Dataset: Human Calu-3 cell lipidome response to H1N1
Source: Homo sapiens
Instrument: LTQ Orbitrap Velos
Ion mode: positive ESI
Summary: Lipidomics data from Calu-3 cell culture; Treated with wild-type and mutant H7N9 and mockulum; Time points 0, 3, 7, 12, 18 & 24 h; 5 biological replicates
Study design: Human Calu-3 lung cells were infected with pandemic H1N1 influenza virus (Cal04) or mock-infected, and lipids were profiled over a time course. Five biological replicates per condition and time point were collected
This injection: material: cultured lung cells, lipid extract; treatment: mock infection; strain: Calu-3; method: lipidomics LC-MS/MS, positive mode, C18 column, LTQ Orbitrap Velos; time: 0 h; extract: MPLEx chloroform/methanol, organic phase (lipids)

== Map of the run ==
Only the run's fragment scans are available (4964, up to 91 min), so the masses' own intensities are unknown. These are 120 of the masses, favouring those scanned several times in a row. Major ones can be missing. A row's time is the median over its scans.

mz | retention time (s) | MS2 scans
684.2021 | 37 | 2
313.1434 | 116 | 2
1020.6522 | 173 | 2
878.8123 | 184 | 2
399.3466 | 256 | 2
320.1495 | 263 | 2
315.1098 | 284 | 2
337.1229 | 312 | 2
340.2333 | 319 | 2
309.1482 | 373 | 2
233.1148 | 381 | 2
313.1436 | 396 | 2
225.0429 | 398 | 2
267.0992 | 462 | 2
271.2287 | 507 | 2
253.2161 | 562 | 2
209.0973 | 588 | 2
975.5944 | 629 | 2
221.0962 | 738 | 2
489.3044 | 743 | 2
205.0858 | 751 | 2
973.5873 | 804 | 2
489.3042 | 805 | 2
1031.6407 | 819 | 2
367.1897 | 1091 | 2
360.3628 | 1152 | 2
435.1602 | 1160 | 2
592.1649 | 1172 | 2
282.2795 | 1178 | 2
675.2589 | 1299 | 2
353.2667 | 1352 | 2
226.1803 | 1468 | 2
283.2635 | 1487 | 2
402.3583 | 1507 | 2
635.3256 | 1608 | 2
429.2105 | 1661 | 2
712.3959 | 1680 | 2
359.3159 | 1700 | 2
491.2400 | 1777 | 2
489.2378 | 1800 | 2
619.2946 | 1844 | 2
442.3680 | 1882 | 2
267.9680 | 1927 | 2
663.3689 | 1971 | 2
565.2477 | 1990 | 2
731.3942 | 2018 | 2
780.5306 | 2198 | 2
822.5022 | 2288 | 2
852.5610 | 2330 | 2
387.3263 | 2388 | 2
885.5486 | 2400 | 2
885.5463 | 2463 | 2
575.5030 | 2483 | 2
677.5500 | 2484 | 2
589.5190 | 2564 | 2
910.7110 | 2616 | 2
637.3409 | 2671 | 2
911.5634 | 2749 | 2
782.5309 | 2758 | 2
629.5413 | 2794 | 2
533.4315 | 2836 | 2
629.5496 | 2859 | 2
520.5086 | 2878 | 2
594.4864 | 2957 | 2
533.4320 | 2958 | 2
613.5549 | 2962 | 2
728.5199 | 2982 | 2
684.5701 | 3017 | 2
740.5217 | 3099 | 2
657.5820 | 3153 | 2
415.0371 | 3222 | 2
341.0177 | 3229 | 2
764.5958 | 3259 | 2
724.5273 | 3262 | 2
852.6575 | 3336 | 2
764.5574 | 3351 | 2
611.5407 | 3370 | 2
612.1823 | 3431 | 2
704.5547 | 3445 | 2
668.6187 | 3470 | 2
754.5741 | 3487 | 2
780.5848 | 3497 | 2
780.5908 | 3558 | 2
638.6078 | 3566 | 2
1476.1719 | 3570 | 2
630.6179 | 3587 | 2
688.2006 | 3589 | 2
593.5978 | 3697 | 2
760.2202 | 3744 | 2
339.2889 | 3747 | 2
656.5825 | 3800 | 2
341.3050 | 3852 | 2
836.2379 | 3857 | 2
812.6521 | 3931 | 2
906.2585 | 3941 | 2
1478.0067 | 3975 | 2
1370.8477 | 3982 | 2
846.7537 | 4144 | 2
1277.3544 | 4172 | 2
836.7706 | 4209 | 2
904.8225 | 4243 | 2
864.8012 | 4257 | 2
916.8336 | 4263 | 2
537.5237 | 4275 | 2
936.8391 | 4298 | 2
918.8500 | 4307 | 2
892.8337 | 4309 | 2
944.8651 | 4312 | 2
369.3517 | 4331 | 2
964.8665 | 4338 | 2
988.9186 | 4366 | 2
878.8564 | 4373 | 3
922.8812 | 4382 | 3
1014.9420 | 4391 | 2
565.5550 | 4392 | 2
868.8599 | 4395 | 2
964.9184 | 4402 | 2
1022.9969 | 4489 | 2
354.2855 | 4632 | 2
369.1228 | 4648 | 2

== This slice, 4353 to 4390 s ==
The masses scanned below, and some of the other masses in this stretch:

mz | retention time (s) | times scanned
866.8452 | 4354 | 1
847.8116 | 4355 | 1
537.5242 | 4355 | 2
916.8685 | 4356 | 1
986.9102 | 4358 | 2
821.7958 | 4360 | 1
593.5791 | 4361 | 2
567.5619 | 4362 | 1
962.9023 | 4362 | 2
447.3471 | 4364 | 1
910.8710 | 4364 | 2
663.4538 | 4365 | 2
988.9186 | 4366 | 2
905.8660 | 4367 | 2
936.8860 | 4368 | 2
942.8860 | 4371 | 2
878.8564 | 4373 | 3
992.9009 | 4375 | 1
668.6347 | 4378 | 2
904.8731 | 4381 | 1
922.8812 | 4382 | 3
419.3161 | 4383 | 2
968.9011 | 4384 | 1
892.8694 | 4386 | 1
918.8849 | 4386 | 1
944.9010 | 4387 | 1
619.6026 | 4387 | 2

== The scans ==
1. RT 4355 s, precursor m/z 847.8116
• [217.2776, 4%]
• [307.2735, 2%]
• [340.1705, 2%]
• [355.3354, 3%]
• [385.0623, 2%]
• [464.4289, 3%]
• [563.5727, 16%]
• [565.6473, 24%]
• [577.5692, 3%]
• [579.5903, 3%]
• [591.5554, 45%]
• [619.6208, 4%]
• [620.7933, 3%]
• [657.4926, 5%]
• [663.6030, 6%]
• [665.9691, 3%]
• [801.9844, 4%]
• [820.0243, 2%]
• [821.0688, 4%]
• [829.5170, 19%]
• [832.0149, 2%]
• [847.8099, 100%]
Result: Ion formula probably C55H107O5+. A better scan would help confirm this.

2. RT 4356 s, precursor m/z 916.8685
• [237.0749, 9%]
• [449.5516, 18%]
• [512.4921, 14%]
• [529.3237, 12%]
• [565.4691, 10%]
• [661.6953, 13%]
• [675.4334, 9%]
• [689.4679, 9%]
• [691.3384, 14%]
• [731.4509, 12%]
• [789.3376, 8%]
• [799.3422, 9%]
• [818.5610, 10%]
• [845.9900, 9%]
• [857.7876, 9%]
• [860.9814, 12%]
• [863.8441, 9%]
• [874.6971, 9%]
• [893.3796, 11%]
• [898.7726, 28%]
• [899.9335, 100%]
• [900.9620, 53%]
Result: Ion formula probably C59H114NO5+. A better scan would help confirm this.

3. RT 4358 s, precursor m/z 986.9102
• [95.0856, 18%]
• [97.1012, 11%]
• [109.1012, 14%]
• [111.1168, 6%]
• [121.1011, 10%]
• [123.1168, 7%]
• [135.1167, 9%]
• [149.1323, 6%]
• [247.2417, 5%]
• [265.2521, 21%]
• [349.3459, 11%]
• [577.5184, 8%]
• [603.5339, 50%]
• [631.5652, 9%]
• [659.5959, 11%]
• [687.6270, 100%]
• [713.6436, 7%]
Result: [M+NH4]+ of TG 60:3, C63H116O6 (rule-based lipid annotation).

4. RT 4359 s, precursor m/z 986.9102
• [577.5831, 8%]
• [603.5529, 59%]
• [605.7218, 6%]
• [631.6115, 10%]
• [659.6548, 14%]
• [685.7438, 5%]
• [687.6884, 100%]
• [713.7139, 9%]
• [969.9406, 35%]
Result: Assigned product ions: 713.7139 C49H93O2+, 603.5529 C36H75O6+. Ion formula probably C63H120NO6+. (p = 0.78)

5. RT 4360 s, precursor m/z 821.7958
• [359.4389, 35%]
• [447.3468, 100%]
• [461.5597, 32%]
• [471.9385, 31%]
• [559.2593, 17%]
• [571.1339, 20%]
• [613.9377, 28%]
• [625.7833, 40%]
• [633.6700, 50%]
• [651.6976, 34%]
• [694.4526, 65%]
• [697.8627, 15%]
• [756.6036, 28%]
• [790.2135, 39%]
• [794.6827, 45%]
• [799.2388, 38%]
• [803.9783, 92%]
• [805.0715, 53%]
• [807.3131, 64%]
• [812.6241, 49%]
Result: Ion formula probably C53H105O5+. This ion alone may not settle the call.

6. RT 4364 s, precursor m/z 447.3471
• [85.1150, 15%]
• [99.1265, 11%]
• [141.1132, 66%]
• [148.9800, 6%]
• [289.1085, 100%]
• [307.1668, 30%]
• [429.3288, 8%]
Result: Ion formula probably C28H47O4+. A better scan would help confirm this. Some main peaks are unassigned, so the spectrum may be mixed.

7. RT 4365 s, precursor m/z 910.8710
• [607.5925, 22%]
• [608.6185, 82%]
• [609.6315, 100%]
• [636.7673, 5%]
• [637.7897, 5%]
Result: The ion is C57H114NO6+. What was isolated is the M+2 isotope of that ion.

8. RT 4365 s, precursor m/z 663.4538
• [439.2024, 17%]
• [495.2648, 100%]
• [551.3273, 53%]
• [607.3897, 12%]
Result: Assigned product ions: 551.3273 C34H48O4P+, 495.2648 C30H40O4P+. Neutral formula C42H63O4P ([M+H]+); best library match Tris(2,4-di-tert-butylphenyl)phosphate, SMILES CC(C)(C)c1ccc(OP(=O)(Oc2ccc(C(C)(C)C)cc2C(C)(C)C)Oc2ccc(C(C)(C)C)cc2C(C)(C)C)c(C(C)(C)C)c1. Compound class: Organic acids and derivatives / Organic phosphoric acids and derivatives.

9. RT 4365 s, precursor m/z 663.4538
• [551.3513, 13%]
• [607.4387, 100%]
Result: The ion is C42H64O4P+. A better scan would help confirm this. Some main peaks are unassigned, so the spectrum may be mixed.

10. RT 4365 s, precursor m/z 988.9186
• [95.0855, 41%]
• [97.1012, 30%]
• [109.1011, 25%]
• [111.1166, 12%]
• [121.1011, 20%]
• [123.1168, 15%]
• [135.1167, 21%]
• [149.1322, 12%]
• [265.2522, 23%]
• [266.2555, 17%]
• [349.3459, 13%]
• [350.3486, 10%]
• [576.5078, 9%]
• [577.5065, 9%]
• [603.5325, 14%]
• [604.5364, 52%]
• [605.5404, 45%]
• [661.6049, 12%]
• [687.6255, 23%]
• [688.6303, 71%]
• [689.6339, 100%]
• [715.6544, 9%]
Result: The ion is C63H120NO6+. (p = 0.92) Class: Glycerolipids. What was isolated is the M+2 isotope of that ion.

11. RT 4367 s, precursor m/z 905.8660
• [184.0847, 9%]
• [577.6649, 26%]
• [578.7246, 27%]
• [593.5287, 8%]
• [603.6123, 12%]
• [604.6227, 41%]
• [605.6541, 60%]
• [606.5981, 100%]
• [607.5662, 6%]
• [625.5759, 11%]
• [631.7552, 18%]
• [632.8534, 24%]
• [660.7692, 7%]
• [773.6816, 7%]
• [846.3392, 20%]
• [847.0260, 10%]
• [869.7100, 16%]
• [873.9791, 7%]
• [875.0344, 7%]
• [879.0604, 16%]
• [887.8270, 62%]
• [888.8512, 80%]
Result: Ion formula probably C57H113N2O5+. This ion alone may not settle the call.

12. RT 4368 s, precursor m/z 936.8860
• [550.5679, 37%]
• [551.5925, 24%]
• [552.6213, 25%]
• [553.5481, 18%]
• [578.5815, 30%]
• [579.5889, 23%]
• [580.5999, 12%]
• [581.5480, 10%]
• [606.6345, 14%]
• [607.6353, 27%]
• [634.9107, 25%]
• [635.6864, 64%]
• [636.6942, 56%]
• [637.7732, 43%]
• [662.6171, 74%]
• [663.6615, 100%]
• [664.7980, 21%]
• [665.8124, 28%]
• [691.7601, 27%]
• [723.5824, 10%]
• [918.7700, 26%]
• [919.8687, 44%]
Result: Ion formula probably C59H116NO6+. What was isolated is the M+2 isotope of that ion.

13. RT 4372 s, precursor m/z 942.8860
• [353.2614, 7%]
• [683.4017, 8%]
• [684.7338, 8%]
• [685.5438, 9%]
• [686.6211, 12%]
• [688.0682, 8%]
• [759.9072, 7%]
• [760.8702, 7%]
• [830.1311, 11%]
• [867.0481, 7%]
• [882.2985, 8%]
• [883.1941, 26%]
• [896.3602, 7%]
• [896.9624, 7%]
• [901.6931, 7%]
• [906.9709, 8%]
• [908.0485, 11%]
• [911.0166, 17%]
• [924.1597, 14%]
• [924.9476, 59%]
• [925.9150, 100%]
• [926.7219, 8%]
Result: Ion formula probably C61H116NO5+. A better scan would help confirm this.

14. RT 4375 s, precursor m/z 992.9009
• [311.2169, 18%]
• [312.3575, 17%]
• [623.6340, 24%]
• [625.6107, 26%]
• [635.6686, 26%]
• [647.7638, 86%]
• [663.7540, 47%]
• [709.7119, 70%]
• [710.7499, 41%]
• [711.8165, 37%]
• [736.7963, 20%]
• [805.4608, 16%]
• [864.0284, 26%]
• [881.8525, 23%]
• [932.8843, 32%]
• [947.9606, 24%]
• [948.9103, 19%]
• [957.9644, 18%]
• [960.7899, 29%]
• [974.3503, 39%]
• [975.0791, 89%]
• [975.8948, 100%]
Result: Mass differences fit CO2 to 948.9103. Peaks explained: 635.6686 C43H87O2+, 625.6107 C40H81O4+, 623.6340 C41H83O3+. Ion formula probably C65H118NO5+.

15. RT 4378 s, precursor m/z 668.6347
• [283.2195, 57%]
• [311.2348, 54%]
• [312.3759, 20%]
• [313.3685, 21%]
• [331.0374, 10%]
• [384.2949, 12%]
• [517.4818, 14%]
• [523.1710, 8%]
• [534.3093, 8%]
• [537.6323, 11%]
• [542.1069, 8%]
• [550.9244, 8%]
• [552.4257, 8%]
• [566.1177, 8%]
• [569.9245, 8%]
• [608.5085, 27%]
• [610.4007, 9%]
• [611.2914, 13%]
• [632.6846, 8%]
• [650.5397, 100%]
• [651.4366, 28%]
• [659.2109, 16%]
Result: The ion is C45H82NO2+. A better scan would help confirm this.

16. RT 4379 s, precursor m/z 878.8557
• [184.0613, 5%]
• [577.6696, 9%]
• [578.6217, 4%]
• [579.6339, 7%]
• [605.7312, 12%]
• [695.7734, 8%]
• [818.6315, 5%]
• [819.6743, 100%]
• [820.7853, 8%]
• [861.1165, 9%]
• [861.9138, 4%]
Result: Ion formula probably C56H112NO5+. A better scan would help confirm this.

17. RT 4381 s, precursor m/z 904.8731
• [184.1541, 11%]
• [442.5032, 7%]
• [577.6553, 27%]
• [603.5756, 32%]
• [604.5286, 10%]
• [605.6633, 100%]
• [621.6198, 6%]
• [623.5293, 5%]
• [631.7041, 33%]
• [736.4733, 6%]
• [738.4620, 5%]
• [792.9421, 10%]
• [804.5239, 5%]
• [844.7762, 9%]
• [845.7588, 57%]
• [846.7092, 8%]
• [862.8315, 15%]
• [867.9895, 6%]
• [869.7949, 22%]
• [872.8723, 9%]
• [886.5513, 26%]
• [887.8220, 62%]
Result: Ion formula probably C58H114NO5+. This ion alone may not settle the call.

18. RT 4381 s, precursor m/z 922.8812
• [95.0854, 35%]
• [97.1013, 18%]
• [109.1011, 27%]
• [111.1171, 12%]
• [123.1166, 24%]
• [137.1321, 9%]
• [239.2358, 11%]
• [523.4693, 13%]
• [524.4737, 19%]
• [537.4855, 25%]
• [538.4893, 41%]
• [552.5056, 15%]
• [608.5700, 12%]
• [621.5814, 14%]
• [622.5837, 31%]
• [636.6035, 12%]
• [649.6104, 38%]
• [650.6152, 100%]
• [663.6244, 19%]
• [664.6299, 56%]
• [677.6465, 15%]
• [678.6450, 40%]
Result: Assigned ions: 649.6104 C42H81O4+, 95.0854 C7H11+. [M+NH4]+ of TG 55:0, C58H112O6 (rule-based lipid annotation).

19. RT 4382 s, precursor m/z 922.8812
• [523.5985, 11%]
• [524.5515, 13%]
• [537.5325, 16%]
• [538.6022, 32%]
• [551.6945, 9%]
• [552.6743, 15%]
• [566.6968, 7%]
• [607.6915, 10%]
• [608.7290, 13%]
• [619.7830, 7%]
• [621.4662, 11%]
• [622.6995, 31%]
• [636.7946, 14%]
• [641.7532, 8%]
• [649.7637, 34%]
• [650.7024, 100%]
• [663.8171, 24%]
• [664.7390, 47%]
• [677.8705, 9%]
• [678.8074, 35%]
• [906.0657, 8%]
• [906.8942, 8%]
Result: Ion formula probably C58H116NO6+.

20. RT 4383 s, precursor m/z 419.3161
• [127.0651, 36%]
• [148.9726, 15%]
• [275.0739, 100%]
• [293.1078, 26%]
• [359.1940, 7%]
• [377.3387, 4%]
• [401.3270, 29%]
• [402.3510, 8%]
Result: Ion formula probably C26H43O4+. A better scan would help confirm this. Some main peaks are unassigned, so the spectrum may be mixed.

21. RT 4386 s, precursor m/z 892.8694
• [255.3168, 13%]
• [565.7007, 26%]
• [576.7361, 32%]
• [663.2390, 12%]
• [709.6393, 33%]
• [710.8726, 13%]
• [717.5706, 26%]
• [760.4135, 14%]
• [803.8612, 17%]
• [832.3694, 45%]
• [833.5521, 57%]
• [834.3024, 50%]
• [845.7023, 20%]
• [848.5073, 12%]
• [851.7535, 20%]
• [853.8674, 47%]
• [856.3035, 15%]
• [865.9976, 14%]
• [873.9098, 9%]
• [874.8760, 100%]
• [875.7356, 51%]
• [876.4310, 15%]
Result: Ion formula probably C57H114NO5+. Some main peaks are unassigned, so the spectrum may be mixed.

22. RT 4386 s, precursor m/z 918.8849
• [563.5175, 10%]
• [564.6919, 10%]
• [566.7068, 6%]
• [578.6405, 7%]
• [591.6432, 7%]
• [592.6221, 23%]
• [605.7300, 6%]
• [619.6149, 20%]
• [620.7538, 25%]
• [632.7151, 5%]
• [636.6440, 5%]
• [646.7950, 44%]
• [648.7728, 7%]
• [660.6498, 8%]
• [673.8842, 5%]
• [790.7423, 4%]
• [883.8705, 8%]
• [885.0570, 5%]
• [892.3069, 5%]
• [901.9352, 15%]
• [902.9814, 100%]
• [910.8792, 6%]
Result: Ion formula probably C59H116NO5+. A better scan would help confirm this.

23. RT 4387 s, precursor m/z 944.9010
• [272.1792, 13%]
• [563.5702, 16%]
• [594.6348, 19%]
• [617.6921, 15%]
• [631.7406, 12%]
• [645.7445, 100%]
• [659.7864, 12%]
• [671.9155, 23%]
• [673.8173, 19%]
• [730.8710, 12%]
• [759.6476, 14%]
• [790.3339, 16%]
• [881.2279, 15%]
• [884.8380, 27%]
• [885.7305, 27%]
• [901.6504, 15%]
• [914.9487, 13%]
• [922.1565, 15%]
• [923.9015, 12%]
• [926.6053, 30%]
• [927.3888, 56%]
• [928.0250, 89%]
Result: Ion formula probably C61H118NO5+. A better scan would help confirm this.

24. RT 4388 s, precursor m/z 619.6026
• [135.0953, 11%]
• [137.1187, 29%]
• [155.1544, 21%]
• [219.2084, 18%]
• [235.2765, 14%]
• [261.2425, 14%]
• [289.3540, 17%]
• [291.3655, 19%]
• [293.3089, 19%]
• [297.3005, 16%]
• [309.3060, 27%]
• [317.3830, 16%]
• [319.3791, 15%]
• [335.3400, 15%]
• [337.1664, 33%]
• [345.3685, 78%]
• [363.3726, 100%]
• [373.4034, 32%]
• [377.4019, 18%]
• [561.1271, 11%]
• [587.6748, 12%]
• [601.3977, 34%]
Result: Low-mass fragments fit 155.1544 C9H19N2+. No confident formula. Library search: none.

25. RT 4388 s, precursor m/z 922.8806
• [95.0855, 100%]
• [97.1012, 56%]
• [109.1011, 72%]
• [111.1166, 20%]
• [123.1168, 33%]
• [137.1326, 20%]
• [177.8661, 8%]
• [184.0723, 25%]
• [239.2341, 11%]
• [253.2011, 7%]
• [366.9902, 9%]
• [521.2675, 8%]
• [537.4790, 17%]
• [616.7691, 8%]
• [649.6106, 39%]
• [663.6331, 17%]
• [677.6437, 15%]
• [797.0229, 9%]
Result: Assigned ions: 109.1011 C8H13+, 95.0855 C7H11+. C58H116NO6+; most likely C58H112O6 as [M+NH4]+. No structure assigned. (p = 0.98) Class: Glycerolipids.

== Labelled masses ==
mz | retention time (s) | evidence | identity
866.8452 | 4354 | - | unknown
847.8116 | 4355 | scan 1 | tentatively C55H107O5+
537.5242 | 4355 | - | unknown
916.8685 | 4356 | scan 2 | tentatively C59H114NO5+
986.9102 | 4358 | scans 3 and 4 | TG 60:3, C63H116O6 [M+NH4]+
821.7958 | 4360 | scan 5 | tentatively C53H105O5+
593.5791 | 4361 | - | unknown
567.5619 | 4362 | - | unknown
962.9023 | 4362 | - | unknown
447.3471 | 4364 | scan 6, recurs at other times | tentatively C28H47O4+ (the spectrum may be mixed) (perhaps background, or a peak's tail)
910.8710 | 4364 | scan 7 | perhaps an isotope peak of C57H114NO6+
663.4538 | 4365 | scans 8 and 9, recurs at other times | putatively Tris(2,4-di-tert-butylphenyl)phosphate, C42H63O4P [M+H]+, usually a lab contaminant (perhaps background, or a peak's tail)
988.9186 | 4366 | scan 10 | perhaps an isotope peak of C63H120NO6+
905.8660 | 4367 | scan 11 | tentatively C57H113N2O5+
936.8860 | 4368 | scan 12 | perhaps an isotope peak of C59H116NO6+
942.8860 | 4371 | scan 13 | tentatively C61H116NO5+
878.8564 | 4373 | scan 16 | tentatively C56H112NO5+
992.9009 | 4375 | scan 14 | tentatively C65H118NO5+
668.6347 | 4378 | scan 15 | probably C45H82NO2+
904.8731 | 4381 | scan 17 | tentatively C58H114NO5+
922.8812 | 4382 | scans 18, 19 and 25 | TG 55:0, C58H112O6 [M+NH4]+
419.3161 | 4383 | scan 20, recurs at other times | tentatively C26H43O4+ (the spectrum may be mixed) (perhaps background, or a peak's tail)
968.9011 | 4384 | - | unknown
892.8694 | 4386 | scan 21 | tentatively C57H114NO5+ (the spectrum may be mixed)
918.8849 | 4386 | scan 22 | tentatively C59H116NO5+
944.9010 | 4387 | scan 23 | tentatively C61H118NO5+
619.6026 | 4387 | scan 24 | unknown